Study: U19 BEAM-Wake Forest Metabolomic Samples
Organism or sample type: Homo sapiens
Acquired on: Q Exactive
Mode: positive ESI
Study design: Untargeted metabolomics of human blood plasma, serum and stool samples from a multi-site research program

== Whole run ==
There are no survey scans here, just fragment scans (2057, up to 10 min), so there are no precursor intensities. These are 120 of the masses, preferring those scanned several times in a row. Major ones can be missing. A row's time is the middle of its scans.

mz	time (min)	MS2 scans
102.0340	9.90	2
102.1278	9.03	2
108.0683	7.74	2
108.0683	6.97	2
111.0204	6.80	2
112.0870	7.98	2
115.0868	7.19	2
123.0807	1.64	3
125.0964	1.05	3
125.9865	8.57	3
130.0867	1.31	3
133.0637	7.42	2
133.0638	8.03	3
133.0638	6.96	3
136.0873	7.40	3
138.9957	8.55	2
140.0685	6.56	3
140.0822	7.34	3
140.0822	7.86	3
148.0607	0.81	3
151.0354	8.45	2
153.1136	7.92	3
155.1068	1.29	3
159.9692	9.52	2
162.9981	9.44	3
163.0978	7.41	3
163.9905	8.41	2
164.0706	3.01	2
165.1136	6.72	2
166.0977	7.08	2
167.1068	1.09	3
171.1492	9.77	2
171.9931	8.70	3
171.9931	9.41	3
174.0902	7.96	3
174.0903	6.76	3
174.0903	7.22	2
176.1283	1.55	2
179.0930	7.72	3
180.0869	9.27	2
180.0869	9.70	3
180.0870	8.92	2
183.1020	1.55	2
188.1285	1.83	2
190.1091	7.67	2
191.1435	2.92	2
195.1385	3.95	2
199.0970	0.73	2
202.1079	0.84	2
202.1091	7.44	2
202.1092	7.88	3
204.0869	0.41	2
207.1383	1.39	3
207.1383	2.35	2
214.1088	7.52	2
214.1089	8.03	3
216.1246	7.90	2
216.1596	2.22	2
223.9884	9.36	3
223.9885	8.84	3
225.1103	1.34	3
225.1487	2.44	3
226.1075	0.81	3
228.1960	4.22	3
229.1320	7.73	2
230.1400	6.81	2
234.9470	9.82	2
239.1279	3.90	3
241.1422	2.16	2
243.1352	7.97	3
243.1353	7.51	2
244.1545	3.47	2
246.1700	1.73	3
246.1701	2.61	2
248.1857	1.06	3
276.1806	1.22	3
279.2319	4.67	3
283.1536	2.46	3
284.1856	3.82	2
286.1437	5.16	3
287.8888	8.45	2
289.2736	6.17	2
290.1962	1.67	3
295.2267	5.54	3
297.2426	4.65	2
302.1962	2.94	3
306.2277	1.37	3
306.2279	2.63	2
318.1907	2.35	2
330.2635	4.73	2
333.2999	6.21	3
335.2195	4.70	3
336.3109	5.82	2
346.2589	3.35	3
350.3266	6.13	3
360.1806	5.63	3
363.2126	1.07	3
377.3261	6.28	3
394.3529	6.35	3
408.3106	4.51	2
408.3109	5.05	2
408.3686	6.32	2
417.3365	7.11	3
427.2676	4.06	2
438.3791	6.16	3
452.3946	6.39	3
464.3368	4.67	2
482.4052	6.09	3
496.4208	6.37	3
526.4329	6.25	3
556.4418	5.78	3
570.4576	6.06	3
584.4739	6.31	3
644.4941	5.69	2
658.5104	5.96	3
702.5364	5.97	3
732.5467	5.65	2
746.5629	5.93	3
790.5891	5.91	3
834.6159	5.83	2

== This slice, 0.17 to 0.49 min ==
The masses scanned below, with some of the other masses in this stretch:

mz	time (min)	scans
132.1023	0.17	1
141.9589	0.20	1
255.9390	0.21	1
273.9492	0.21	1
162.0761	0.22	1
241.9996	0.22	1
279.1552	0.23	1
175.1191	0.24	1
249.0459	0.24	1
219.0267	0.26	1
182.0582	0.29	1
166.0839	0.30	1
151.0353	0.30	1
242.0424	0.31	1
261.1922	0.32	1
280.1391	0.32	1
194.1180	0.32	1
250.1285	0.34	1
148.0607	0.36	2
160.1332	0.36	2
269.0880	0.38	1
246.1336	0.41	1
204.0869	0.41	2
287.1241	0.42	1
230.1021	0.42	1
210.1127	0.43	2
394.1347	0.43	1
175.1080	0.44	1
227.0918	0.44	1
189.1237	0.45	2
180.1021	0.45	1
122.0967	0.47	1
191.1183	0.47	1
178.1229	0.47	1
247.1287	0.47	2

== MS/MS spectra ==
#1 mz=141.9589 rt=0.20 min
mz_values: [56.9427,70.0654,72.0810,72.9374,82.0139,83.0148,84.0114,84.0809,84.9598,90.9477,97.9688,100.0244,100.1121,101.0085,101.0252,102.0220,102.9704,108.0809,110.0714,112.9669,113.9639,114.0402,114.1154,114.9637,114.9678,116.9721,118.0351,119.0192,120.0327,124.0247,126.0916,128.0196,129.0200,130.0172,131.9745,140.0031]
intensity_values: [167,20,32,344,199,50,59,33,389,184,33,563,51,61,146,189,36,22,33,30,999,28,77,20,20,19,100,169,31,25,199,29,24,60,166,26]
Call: Likely iron adduct ion: FeC3H4NO2+. A better scan would help confirm this. (p = 0.95)

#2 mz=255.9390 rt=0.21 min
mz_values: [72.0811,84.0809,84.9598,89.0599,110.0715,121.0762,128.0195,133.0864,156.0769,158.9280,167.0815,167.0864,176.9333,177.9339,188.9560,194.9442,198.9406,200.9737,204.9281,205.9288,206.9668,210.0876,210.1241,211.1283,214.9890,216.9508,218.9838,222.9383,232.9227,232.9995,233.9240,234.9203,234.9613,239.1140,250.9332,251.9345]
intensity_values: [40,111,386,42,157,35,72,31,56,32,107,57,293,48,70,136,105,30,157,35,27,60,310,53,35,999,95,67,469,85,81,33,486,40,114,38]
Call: Reads as inorganic or metal-containing ion. (p = 0.80)

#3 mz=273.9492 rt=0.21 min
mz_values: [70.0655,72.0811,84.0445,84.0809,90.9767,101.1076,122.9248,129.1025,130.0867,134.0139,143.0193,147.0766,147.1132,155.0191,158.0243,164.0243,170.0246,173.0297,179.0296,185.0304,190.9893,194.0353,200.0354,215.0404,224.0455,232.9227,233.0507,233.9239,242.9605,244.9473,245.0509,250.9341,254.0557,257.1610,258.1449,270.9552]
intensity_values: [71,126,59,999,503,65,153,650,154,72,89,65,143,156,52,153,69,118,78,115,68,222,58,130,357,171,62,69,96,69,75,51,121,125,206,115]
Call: Reads as inorganic or metal-containing ion. A better scan would help confirm this. (p = 0.78)

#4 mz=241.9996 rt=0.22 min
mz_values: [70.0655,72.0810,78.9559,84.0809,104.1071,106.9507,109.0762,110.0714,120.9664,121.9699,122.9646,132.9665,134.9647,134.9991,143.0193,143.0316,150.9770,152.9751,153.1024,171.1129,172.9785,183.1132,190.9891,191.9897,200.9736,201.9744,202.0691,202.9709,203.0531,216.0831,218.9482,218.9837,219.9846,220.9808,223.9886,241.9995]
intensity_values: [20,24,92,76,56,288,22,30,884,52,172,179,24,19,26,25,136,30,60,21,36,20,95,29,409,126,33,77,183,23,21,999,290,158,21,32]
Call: Reads as inorganic or metal-containing ion. (p = 0.80)

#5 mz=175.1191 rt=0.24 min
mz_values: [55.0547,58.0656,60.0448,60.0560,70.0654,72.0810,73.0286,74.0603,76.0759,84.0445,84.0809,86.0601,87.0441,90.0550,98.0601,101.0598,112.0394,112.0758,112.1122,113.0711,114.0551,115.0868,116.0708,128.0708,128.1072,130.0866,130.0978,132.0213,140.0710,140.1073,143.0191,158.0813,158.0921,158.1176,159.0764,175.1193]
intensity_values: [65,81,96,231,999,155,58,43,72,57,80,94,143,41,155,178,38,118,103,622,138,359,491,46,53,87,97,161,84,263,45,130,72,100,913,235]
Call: Likely Arginine, NC(N)=NCCCC(N)C(=O)O (C6H14N4O2, [M+H]+). (p = 0.85). Class: Carboxylic acids and derivatives.
Assigned peaks: 55.0547 C4H7+; 58.0656 C3H8N+; 60.0448 C2H6NO+; 70.0654 C4H8N+; 72.0810 C4H10N+; 73.0286 C3H5O2+; 74.0603 C3H8NO+; 76.0759 C3H10NO+; 84.0445 C4H6NO+; 84.0809 C5H10N+; 86.0601 C4H8NO+; 87.0441 C4H7O2+; 90.0550 C3H8NO2+; 98.0601 C5H8NO+; 113.0711 C5H9N2O+; 114.0551 C5H8NO2+; 115.0868 C5H11N2O+; 116.0708 C5H10NO2+ from *CCCC(N)C(=O)O; 130.0978 C5H12N3O+; 158.0921 C6H12N3O2+; 175.1193 C6H15N4O2+ precursor
Possible structures for C6H14N4O2 [M+H]+ (probability): Arginine, NC(N)=NCCCC(N)C(=O)O: 85%; none of these: 15%

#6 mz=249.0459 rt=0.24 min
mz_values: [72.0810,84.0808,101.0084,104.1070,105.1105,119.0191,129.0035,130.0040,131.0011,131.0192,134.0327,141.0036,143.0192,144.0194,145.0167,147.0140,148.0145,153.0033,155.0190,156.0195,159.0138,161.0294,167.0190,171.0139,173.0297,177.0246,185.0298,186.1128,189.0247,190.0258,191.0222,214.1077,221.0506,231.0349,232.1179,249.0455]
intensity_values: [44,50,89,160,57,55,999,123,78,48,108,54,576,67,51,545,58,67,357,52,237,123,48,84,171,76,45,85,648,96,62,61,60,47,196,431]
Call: Losses from the precursor: C2H4O2 to 189.0247.

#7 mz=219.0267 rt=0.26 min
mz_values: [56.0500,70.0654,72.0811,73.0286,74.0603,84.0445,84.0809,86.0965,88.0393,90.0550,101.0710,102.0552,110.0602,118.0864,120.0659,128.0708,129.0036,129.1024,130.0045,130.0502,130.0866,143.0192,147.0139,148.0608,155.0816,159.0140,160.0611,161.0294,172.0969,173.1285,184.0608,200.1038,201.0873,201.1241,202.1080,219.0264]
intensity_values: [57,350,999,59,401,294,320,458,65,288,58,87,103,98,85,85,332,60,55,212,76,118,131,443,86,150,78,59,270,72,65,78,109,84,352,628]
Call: Fragments with one fitting formula: 130.0502 C5H8NO3+, 102.0552 C4H8NO2+, 90.0550 C3H8NO2+, 88.0393 C3H6NO2+, 84.0445 C4H6NO+, 74.0603 C3H8NO+, 73.0286 C3H5O2+, 70.0654 C4H8N+, 56.0500 C3H6N+. Commonly read as 84.0445 (glutamate or glutamine fragment), 70.0654 (proline immonium), though other structures fit.

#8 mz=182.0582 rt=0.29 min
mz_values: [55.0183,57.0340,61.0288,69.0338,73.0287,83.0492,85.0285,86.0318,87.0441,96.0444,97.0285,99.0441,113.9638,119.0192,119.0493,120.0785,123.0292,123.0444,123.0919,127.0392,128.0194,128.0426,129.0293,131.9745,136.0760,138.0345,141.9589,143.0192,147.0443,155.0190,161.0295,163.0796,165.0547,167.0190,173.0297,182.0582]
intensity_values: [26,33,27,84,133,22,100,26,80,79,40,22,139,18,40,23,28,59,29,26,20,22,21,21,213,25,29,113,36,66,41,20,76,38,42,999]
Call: Fragments with one fitting formula: 127.0392 C6H7O3+, 123.0444 C7H7O2+, 87.0441 C4H7O2+, 73.0287 C3H5O2+, 69.0338 C4H5O+, 61.0288 C2H5O2+, 57.0340 C3H5O+, 55.0183 C3H3O+.

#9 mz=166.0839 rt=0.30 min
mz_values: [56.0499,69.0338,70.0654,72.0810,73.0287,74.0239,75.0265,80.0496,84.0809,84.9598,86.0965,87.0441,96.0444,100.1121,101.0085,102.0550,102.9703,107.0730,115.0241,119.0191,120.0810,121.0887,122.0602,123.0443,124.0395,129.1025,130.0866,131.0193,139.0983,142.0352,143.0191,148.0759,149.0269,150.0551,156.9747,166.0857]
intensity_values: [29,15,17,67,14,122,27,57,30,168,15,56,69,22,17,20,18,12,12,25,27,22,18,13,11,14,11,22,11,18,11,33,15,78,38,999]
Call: Fragments with one fitting formula: 130.0866 C6H12NO2+, 122.0602 C7H8NO+, 102.0550 C4H8NO2+, 96.0444 C5H6NO+, 87.0441 C4H7O2+, 86.0965 C5H12N+, 84.0809 C5H10N+, 74.0239 C2H4NO2+, 73.0287 C3H5O2+, 72.0810 C4H10N+, 70.0654 C4H8N+, 69.0338 C4H5O+, 56.0499 C3H6N+. Commonly read as 84.0809 (lysine or pipecolate immonium), though other structures fit.

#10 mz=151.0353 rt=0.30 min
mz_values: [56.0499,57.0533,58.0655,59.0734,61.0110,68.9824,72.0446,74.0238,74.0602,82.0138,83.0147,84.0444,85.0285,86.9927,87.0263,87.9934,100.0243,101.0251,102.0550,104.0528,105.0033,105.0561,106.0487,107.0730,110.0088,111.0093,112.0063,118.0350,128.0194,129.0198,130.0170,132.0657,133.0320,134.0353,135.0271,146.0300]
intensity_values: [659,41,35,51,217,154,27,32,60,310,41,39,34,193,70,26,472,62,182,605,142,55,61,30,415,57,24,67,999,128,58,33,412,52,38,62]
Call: Likely magnesium adduct ion: MgC5H7N2O2+. A better scan would help confirm this. (p = 0.77)

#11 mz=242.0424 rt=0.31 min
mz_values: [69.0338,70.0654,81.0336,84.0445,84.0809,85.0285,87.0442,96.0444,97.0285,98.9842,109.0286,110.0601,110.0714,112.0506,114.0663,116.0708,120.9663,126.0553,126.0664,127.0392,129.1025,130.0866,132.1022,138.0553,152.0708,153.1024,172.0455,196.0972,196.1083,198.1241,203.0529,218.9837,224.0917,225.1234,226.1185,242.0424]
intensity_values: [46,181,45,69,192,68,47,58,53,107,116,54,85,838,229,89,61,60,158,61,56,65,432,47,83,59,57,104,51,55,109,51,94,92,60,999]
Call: Best ion formula, uncertain: C8H13KNO5+. Another ion of the same compound would help confirm this.

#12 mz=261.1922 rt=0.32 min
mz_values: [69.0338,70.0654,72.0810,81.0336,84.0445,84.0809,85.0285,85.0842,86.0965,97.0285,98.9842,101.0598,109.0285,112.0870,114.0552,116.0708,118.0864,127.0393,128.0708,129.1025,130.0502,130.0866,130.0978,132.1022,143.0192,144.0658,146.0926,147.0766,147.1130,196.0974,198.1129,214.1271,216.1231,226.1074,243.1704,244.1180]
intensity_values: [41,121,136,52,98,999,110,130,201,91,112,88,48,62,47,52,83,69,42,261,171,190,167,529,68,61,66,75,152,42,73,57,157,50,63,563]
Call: Fragments with one fitting formula: 147.1130 C6H15N2O2+, 147.0766 C5H11N2O3+, 146.0926 C5H12N3O2+, 144.0658 C6H10NO3+, 132.1022 C6H14NO2+, 130.0978 C5H12N3O+, 130.0866 C6H12NO2+, 130.0502 C5H8NO3+, 129.1025 C6H13N2O+, 118.0864 C5H12NO2+, 116.0708 C5H10NO2+, 112.0870 C5H10N3+, 86.0965 C5H12N+, 84.0809 C5H10N+, 84.0445 C4H6NO+, 81.0336 C5H5O+, 72.0810 C4H10N+, 70.0654 C4H8N+. Commonly read as 86.0965 (leucine or isoleucine immonium), 84.0809 (lysine or pipecolate immonium), though other structures fit.

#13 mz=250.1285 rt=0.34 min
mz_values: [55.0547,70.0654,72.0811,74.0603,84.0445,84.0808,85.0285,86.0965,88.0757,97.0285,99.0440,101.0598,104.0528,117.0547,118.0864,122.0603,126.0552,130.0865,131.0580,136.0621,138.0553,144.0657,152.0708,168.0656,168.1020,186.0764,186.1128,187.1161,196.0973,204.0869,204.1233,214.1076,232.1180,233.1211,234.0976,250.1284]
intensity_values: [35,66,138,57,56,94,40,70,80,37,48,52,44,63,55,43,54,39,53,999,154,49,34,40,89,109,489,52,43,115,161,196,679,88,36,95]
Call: Ion C10H20NO6+, likely [M+H]+ of C10H19NO6; structure open. (p = 0.91).
Assigned peaks: 70.0654 C4H8N+; 72.0811 C4H10N+; 74.0603 C3H8NO+; 84.0445 C4H6NO+; 84.0808 C5H10N+; 86.0965 C5H12N+; 88.0757 C4H10NO+; 99.0440 C5H7O2+; 101.0598 C5H9O2+; 117.0547 C5H9O3+; 118.0864 C5H12NO2+; 122.0603 C7H8NO+; 126.0552 C6H8NO2+; 138.0553 C7H8NO2+; 144.0657 C6H10NO3+; 168.0656 C8H10NO3+; 168.1020 C9H14NO2+; 186.0764 C8H12NO4+; 186.1128 C9H16NO3+; 196.0973 C10H14NO3+; 204.0869 C8H14NO5+; 204.1233 C9H18NO4+; 214.1076 C10H16NO4+; 232.1180 C10H18NO5+; 250.1284 C10H20NO6+ precursor
Possible structures for C10H19NO6 [M+H]+ (probability): CC(C)C(NCC(=O)C(O)C(O)CO)C(=O)O: 20%; CC(C)C(NCC1(O)OCC(O)C1O)C(=O)O (in silico): 6%; none of these: 74%

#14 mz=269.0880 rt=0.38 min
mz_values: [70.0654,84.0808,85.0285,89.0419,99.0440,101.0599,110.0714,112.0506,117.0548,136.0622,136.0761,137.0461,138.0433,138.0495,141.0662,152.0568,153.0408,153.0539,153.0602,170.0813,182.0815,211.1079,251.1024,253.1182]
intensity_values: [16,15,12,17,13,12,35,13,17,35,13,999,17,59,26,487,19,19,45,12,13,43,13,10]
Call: Likely Inosine, O=c1nc[nH]c2c1ncn2C1OC(CO)C(O)C1O (C10H12N4O5, [M+H]+). (p = 0.78). Class: Purine nucleosides.
Assigned peaks: 137.0461 C5H5N4O+ from *n1cnc2c(=O)nc[nH]c21
Possible structures for C10H12N4O5 [M+H]+ (probability): Inosine, O=c1nc[nH]c2c1ncn2C1OC(CO)C(O)C1O: 78%; Allopurinol riboside, OCC1OC(n2ncc3c(O)ncnc32)C(O)C1O: 4%; none of these: 18%

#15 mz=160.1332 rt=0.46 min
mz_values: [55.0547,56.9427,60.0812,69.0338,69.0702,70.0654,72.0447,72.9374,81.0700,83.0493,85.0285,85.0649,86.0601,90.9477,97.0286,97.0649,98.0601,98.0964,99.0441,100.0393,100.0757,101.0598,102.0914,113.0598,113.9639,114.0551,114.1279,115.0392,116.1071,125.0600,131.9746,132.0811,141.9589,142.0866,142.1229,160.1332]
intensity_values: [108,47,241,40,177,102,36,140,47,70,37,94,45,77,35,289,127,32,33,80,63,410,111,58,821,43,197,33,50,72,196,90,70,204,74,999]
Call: Ion formula C8H18NO2+; adduct and structure open. (p = 0.99).
Assigned peaks: 55.0547 C4H7+; 60.0812 C3H10N+; 69.0338 C4H5O+; 69.0702 C5H9+; 70.0654 C4H8N+; 72.0447 C3H6NO+; 81.0700 C6H9+; 83.0493 C5H7O+; 85.0285 C4H5O2+; 85.0649 C5H9O+; 86.0601 C4H8NO+; 97.0649 C6H9O+; 98.0601 C5H8NO+; 100.0757 C5H10NO+; 101.0598 C5H9O2+; 102.0914 C5H12NO+; 114.1279 C7H16N+; 116.1071 C6H14NO+; 142.1229 C8H16NO+; 160.1332 C8H18NO2+ precursor

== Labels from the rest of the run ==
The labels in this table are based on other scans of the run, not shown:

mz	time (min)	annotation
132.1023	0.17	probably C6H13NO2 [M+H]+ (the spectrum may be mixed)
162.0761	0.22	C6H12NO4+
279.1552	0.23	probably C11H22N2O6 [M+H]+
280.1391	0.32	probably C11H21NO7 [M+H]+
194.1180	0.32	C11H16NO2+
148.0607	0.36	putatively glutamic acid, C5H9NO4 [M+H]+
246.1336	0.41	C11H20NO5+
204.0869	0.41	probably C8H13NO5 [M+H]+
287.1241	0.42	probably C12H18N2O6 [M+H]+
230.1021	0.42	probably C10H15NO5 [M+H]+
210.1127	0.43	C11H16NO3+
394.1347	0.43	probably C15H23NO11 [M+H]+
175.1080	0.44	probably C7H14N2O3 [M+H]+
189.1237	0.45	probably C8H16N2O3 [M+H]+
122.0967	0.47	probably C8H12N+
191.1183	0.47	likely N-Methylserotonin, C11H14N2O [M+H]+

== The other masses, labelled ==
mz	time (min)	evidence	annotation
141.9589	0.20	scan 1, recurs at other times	probably an iron adduct ion (perhaps background, or a peak's tail)
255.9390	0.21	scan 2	probably an inorganic or metal-containing ion
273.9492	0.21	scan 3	probably an inorganic or metal-containing ion
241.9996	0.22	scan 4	probably an inorganic or metal-containing ion
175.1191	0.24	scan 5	likely Arginine, C6H14N4O2 [M+H]+
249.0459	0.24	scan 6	unlabelled
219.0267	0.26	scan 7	unlabelled
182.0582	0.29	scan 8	unlabelled
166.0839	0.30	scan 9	unlabelled
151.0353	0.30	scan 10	probably a magnesium adduct ion
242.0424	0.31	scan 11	tentatively C8H13KNO5+
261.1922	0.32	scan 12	unlabelled
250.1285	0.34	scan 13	probably C10H19NO6 [M+H]+
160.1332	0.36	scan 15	C8H18NO2+
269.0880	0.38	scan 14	likely Inosine, C10H12N4O5 [M+H]+
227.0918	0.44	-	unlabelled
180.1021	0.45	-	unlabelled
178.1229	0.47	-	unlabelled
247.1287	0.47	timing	probably [M+NH4]+ of the molecule that gives 230.1021 (C10H15NO5)

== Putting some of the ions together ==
- At 0.42 min, 2 masses probably come from one molecule, C10H15NO5: 230.1021 [M+H]+ and 247.1287 [M+NH4]+.